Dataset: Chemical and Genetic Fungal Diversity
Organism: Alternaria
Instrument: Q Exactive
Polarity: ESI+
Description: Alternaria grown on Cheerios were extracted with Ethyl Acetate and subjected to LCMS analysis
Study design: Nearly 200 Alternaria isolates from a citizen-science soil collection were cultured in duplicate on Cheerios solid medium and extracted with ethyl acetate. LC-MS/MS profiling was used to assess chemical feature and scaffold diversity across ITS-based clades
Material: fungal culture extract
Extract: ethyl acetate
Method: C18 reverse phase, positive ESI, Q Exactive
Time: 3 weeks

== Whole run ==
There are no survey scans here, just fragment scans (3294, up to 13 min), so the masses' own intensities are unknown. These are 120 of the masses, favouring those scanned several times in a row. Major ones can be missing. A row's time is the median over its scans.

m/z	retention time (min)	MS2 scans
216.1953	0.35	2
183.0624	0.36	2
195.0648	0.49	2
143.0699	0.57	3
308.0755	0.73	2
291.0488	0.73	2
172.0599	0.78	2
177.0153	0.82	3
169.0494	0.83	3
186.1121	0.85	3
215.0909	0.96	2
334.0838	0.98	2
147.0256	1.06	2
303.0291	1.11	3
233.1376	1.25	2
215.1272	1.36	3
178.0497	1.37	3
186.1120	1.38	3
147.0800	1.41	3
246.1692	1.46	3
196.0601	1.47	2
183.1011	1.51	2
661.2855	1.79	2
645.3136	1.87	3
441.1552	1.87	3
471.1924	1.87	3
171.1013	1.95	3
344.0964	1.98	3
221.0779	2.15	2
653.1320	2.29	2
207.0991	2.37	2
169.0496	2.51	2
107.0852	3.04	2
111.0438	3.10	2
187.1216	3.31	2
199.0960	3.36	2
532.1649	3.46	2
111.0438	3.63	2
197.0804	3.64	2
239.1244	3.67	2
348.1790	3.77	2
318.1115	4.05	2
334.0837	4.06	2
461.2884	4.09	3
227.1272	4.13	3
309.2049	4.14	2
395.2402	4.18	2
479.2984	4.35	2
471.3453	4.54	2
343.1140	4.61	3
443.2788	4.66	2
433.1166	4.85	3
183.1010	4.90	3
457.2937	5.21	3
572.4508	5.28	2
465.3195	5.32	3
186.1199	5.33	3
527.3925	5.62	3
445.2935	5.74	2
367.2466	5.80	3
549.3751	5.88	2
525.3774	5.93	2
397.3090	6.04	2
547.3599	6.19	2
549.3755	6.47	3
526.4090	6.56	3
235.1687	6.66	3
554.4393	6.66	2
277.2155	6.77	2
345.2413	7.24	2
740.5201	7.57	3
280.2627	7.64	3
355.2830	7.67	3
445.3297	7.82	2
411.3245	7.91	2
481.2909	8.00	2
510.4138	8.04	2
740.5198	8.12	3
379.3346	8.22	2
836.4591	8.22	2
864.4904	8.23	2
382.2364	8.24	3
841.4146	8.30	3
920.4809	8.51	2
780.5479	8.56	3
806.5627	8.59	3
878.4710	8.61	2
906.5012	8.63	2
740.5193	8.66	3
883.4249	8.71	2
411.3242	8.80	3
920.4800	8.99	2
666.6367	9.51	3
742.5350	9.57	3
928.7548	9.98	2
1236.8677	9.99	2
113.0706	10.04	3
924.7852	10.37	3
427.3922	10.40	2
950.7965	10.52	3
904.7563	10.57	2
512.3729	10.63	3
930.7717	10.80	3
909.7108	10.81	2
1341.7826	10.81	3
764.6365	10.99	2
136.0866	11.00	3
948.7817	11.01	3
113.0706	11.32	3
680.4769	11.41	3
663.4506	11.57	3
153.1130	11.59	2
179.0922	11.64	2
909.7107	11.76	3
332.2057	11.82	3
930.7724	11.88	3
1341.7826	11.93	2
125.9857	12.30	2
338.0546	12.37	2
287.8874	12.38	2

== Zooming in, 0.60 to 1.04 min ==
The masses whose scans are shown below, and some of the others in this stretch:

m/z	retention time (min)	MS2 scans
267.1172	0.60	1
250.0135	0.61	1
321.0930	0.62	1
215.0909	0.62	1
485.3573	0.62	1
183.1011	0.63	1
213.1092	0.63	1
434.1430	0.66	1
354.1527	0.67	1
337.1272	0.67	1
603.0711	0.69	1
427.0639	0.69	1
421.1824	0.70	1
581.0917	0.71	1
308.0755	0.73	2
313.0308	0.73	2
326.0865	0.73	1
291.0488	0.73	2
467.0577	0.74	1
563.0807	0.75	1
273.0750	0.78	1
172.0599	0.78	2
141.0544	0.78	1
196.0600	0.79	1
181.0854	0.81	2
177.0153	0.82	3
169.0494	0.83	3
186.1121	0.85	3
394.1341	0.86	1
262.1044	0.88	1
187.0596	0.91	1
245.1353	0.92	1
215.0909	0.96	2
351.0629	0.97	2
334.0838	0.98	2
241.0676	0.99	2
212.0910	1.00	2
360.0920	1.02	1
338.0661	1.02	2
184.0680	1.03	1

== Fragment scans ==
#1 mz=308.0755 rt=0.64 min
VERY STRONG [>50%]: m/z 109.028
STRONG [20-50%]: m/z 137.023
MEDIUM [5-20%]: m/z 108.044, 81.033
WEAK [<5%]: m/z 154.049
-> Composition C14H14NO7+; not identified further.
Peak formulas, by exact mass: 154.049: C7H8NO3+; 137.023: C7H5O3+; 109.028: C6H5O2+; 108.044: C6H6NO+; 81.033: C5H5O+

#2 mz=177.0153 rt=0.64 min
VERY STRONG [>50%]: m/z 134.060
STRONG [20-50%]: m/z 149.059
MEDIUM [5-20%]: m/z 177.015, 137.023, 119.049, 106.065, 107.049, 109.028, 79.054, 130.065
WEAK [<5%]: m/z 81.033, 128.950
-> Tentative composition C7H6NaO4+. Some main peaks are unassigned, so the spectrum may be mixed.

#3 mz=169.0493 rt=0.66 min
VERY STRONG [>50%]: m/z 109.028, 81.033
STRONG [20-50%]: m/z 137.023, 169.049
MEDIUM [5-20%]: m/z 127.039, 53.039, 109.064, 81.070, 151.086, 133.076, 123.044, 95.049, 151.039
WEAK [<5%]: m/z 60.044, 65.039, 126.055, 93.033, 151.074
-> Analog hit: Vanylglycol | COc1cc(C(O)CO)ccc1O | [M+H-H2O]+ | delta +1.9793 | +O -CH2. Ion formula C8H9O4+. The link is tentative.
Peak formulas, by exact mass: 169.049: precursor; 151.039: C8H7O3+ loss of H2O; 137.023: C7H5O3+ loss of CH4O; 127.039: C6H7O3+ loss of C2H2O; 123.044: C7H7O2+ loss of CH2O2; 109.028: C6H5O2+ loss of C2H4O2; 95.049: C6H7O+ loss of C2H2O3; 93.033: C6H5O+ loss of C2H4O3; 81.033: C5H5O+ loss of C3H4O3; 65.039: C5H5+; 53.039: C4H5+

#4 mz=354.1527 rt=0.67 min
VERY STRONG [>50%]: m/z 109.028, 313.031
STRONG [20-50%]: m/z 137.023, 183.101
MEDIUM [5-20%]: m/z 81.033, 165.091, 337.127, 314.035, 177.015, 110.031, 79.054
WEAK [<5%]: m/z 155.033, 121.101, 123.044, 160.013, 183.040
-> Ion C17H24NO7+, likely [M+NH4]+ of C17H20O7; structure open.
Peak formulas, by exact mass: 337.127: C17H21O7+ loss of NH3; 183.101: C10H15O3+; 165.091: C10H13O2+; 155.033: C7H7O4+; 137.023: C7H5O3+; 123.044: C7H7O2+; 109.028: C6H5O2+; 81.033: C5H5O+; 79.054: C6H7+

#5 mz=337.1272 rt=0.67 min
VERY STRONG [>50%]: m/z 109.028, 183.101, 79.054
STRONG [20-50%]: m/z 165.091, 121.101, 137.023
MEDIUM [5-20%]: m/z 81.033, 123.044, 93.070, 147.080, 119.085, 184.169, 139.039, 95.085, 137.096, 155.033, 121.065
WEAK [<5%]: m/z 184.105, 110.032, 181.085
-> Comes out with scan 4, and the two masses fit one molecule, C17H20O7, as [M+NH4]+ there and [M+H]+ here. The ion is then C17H21O7+.
Peak formulas, by exact mass: 183.101: C10H15O3+; 181.085: C10H13O3+; 165.091: C10H13O2+; 155.033: C7H7O4+; 147.080: C10H11O+; 139.039: C7H7O3+; 137.096: C9H13O+; 137.023: C7H5O3+; 123.044: C7H7O2+; 121.065: C8H9O+; 119.085: C9H11+; 109.028: C6H5O2+; 95.085: C7H11+; 93.070: C7H9+; 81.033: C5H5O+; 79.054: C6H7+

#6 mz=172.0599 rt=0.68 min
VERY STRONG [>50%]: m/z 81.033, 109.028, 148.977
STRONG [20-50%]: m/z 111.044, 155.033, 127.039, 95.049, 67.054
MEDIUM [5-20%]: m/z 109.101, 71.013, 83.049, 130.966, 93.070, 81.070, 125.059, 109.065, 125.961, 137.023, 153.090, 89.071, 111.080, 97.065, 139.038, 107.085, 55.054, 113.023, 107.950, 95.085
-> Ion C7H10NO4+, likely [M+NH4]+ of C7H6O4; structure open.
Peak formulas, by exact mass: 155.033: C7H7O4+ loss of NH3; 137.023: C7H5O3+ loss of H2O + NH3; 127.039: C6H7O3+ loss of CH3NO; 113.023: C5H5O3+ loss of C2H5NO; 111.044: C6H7O2+ loss of CH3NO2; 109.028: C6H5O2+ loss of CH5NO2; 97.065: C6H9O+ loss of CHNO3; 95.049: C6H7O+ loss of CH3NO3; 83.049: C5H7O+ loss of C2H3NO3; 81.070: C6H9+ loss of CHNO4; 81.033: C5H5O+ loss of C2H5NO3; 71.013: C3H3O2+; 67.054: C5H7+; 55.054: C4H7+

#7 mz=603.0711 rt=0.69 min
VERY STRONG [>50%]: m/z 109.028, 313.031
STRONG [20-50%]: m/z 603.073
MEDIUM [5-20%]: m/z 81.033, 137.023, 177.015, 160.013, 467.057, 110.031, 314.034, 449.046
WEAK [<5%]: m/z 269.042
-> Fragments with one fitting formula: 109.028 C6H5O2+, 81.033 C5H5O+. No confident formula. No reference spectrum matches.

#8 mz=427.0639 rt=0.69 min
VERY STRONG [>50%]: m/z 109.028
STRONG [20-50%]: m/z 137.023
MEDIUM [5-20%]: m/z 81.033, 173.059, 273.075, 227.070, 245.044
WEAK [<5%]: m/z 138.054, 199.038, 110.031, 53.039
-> Tentative composition C21H15O10+.
Peak formulas, by exact mass: 245.044: C13H9O5+; 227.070: C14H11O3+; 199.038: C12H7O3+; 173.059: C11H9O2+; 137.023: C7H5O3+; 109.028: C6H5O2+; 81.033: C5H5O+; 53.039: C4H5+

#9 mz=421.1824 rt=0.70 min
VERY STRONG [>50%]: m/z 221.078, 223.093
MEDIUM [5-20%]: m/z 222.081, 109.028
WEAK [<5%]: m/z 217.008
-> Ion C20H30NaO8+, likely [M+Na]+ of C20H30O8; structure open. Class: Macrolides and analogues.
Peak formulas, by exact mass: 223.093: C10H16NaO4+; 221.078: C10H14NaO4+; 109.028: C6H5O2+
Structure candidates for C20H30O8 [M+Na]+, most likely first: CC(O)CC1CCC(=O)C=CC(=O)OC(CC(C)O)CCC(O)C=CC(=O)O1 (in silico) (0.17); other (0.83)

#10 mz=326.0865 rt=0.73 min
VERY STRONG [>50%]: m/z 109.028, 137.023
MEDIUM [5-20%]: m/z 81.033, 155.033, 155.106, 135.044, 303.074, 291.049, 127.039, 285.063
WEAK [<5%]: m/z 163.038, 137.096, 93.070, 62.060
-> Elutes with scan 6, and together they fit one molecule, C7H6O4, as [M+NH4]+ there and [2M+NH4]+ here. The ion is then C14H16NO8+.
Peak formulas, by exact mass: 291.049: C14H11O7+ loss of H2O + NH3; 163.038: C9H7O3+; 155.033: C7H7O4+; 137.096: C9H13O+; 137.023: C7H5O3+; 135.044: C8H7O2+; 127.039: C6H7O3+; 109.028: C6H5O2+; 93.070: C7H9+; 81.033: C5H5O+; 62.060: C2H8NO+

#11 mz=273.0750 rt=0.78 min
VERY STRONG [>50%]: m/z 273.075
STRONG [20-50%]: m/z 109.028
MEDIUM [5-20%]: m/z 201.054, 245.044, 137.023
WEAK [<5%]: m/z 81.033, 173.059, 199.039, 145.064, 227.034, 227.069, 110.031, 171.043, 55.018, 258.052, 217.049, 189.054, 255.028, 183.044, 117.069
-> Ion C15H13O5+, likely [M+H]+ of C15H12O5; structure open.
Peak formulas, by exact mass: 273.075: precursor; 245.044: C13H9O5+ loss of C2H4; 227.069: C14H11O3+ loss of CH2O2; 227.034: C13H7O4+ loss of C2H6O; 217.049: C12H9O4+ loss of C3H4O; 201.054: C12H9O3+ loss of C3H4O2; 199.039: C12H7O3+ loss of C3H6O2; 189.054: C11H9O3+ loss of C4H4O2; 183.044: C12H7O2+ loss of C3H6O3; 173.059: C11H9O2+; 171.043: C11H7O2+; 145.064: C10H9O+; 137.023: C7H5O3+; 117.069: C9H9+; 109.028: C6H5O2+; 81.033: C5H5O+; 55.018: C3H3O+
Structure candidates for C15H12O5 [M+H]+, most likely first: alternariol monomethyl ether, COc1cc(O)c2c(=O)oc3cc(O)cc(C)c3c2c1 (0.14); other (0.86)

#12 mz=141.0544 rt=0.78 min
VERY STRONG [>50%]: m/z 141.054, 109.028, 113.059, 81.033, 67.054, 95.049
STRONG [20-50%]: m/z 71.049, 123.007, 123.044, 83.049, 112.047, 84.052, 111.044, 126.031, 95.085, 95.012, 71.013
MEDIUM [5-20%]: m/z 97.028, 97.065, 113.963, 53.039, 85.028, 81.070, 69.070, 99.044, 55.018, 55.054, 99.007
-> Composition C7H9O3+; not identified further.
Peak formulas, by exact mass: 141.054: precursor; 126.031: C6H6O3+•; 123.044: C7H7O2+ loss of H2O; 113.059: C6H9O2+ loss of CO; 111.044: C6H7O2+ loss of CH2O; 109.028: C6H5O2+ loss of CH4O; 99.044: C5H7O2+ loss of C2H2O; 99.007: C4H3O3+ loss of C3H6; 97.065: C6H9O+ loss of CO2; 97.028: C5H5O2+ loss of C2H4O; 95.049: C6H7O+ loss of CH2O2; 95.012: C5H3O2+ loss of C2H6O; 85.028: C4H5O2+ loss of C3H4O; 83.049: C5H7O+ loss of C2H2O2; 81.033: C5H5O+ loss of C2H4O2; 71.049: C4H7O+ loss of C3H2O2; 71.013: C3H3O2+ loss of C4H6O; 69.070: C5H9+ loss of C2O3; 67.054: C5H7+ loss of C2H2O3; 55.054: C4H7+ loss of C3H2O3; 55.018: C3H3O+ loss of C4H6O2; 53.039: C4H5+ loss of C3H4O3

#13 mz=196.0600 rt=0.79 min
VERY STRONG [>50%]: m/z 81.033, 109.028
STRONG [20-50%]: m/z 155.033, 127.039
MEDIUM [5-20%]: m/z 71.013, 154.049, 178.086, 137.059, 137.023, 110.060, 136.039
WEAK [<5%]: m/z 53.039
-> Composition C9H10NO4+; not identified further.
Peak formulas, by exact mass: 155.033: C7H7O4+ loss of C2H3N; 154.049: C7H8NO3+ loss of C2H2O; 137.059: C8H9O2+ loss of CHNO2; 137.023: C7H5O3+ loss of C2H5NO; 136.039: C7H6NO2+ loss of C2H4O2; 127.039: C6H7O3+ loss of C3H3NO; 110.060: C6H8NO+ loss of C3H2O3; 109.028: C6H5O2+ loss of C3H5NO2; 81.033: C5H5O+; 71.013: C3H3O2+; 53.039: C4H5+

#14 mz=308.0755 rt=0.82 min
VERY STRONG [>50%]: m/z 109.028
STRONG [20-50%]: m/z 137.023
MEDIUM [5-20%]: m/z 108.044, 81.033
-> Composition C14H14NO7+; not identified further.
Peak formulas, by exact mass: 137.023: C7H5O3+; 109.028: C6H5O2+; 108.044: C6H6NO+; 81.033: C5H5O+

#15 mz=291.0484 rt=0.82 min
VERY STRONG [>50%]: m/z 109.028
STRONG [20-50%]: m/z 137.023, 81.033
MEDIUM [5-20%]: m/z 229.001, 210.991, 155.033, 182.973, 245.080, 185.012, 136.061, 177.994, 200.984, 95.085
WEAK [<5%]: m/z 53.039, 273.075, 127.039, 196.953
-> Ion C14H11O7+, likely [M+H]+ of C14H10O7; structure open.
Peak formulas, by exact mass: 155.033: C7H7O4+; 137.023: C7H5O3+; 127.039: C6H7O3+; 109.028: C6H5O2+; 81.033: C5H5O+; 53.039: C4H5+

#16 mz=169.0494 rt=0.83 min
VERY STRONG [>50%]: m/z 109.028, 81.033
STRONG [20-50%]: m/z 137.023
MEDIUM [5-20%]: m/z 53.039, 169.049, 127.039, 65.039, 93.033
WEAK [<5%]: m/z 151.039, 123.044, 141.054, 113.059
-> Level 3: related to the [M+H-H2O]+ ion of Vanylglycol, COc1cc(C(O)CO)ccc1O, with +O -CH2 (+1.9793 Da). That gives C8H9O4+. Treat the relationship as a lead only.
Peak formulas, by exact mass: 169.049: precursor; 151.039: C8H7O3+ loss of H2O; 137.023: C7H5O3+ loss of CH4O; 127.039: C6H7O3+ loss of C2H2O; 123.044: C7H7O2+ loss of CH2O2; 109.028: C6H5O2+ loss of C2H4O2; 93.033: C6H5O+ loss of C2H4O3; 81.033: C5H5O+ loss of C3H4O3; 65.039: C5H5+; 53.039: C4H5+

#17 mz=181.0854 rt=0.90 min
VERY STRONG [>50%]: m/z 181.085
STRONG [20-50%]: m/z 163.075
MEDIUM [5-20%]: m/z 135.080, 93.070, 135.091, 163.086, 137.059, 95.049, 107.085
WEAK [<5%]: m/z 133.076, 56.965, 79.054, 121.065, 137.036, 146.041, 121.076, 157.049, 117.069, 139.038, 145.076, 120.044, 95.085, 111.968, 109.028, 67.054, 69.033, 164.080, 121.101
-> Composition C10H13O3+; not identified further.
Peak formulas, by exact mass: 181.085: precursor; 163.075: C10H11O2+ loss of H2O; 139.038: C7H7O3+ loss of C3H6; 137.059: C8H9O2+ loss of C2H4O; 135.080: C9H11O+ loss of CH2O2; 121.065: C8H9O+ loss of C2H4O2; 117.069: C9H9+ loss of CH2O2 + H2O; 109.028: C6H5O2+ loss of C4H8O; 107.085: C8H11+ loss of C2H2O3; 95.085: C7H11+ loss of C3H2O3; 95.049: C6H7O+ loss of C4H6O2; 93.070: C7H9+ loss of C3H4O3; 79.054: C6H7+; 69.033: C4H5O+; 67.054: C5H7+

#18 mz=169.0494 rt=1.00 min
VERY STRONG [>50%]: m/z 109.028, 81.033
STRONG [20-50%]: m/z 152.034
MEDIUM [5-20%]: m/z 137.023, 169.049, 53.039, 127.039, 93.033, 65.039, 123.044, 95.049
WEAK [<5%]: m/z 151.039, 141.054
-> Composition C8H9O4+; not identified further.
Peak formulas, by exact mass: 169.049: precursor; 151.039: C8H7O3+ loss of H2O; 141.054: C7H9O3+ loss of CO; 137.023: C7H5O3+ loss of CH4O; 127.039: C6H7O3+ loss of C2H2O; 123.044: C7H7O2+ loss of CH2O2; 109.028: C6H5O2+ loss of C2H4O2; 95.049: C6H7O+ loss of C2H2O3; 93.033: C6H5O+ loss of C2H4O3; 81.033: C5H5O+ loss of C3H4O3; 65.039: C5H5+; 53.039: C4H5+

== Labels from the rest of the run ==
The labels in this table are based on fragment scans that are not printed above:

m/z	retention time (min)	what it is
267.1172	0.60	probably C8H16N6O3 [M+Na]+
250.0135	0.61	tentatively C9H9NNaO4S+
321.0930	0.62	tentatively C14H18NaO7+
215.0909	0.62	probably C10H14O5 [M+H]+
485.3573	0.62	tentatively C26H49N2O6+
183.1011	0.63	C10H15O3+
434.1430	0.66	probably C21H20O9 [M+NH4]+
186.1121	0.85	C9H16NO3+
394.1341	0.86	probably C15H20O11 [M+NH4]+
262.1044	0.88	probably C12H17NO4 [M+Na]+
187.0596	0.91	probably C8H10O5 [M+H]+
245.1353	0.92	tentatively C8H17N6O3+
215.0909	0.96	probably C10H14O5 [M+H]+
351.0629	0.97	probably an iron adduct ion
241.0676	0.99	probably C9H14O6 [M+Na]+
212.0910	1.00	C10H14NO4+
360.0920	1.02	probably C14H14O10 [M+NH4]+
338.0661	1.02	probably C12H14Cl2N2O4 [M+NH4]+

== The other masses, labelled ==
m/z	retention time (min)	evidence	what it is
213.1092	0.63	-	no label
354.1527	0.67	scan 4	probably C17H20O7 [M+NH4]+
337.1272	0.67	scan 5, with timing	probably [M+H]+ of the molecule that gives 354.1527 (C17H20O7)
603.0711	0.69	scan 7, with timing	probably [2M+Na]+ of the molecule that gives 291.0488 (C14H10O7)
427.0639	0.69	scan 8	tentatively C21H15O10+
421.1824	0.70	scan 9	probably C20H30O8 [M+Na]+
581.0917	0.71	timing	probably [2M+H]+ of the molecule that gives 291.0488 (C14H10O7)
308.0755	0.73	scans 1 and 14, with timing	probably [M+NH4]+ of the molecule that gives 291.0488 (C14H10O7)
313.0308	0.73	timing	probably [M+Na]+ of the molecule that gives 291.0488 (C14H10O7)
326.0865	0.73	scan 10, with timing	probably [2M+NH4]+ of the molecule that gives 172.0599 (C7H6O4)
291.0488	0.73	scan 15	probably C14H10O7 [M+H]+
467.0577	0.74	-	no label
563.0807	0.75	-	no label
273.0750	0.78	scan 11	probably C15H12O5 [M+H]+
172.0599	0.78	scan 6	probably C7H6O4 [M+NH4]+
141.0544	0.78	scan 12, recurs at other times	C7H9O3+ (perhaps background, or a peak's tail)
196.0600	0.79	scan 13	C9H10NO4+
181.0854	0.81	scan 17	C10H13O3+
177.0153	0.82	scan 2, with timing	probably [M+Na]+ of the molecule that gives 172.0599 (C7H6O4)
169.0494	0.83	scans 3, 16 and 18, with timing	probably [M+H-H2O]+ of the molecule that gives 187.0596 (C8H10O5)
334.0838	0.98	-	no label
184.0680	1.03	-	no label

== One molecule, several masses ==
- At 0.67 min, 2 masses probably come from one molecule, C17H20O7: 354.1527 [M+NH4]+ and 337.1272 [M+H]+.
- At 0.73 min, 5 masses probably come from one molecule, C14H10O7: 291.0488 [M+H]+, 313.0308 [M+Na]+, 308.0755 [M+NH4]+, 581.0917 [2M+H]+ and 603.0711 [2M+Na]+.
- At 0.78 min, 3 masses probably come from one molecule, C7H6O4: 172.0599 [M+NH4]+, 177.0153 [M+Na]+ and 326.0865 [2M+NH4]+.
- At 0.91 min, 2 masses probably come from one molecule, C8H10O5: 187.0596 [M+H]+ and 169.0494 [M+H-H2O]+.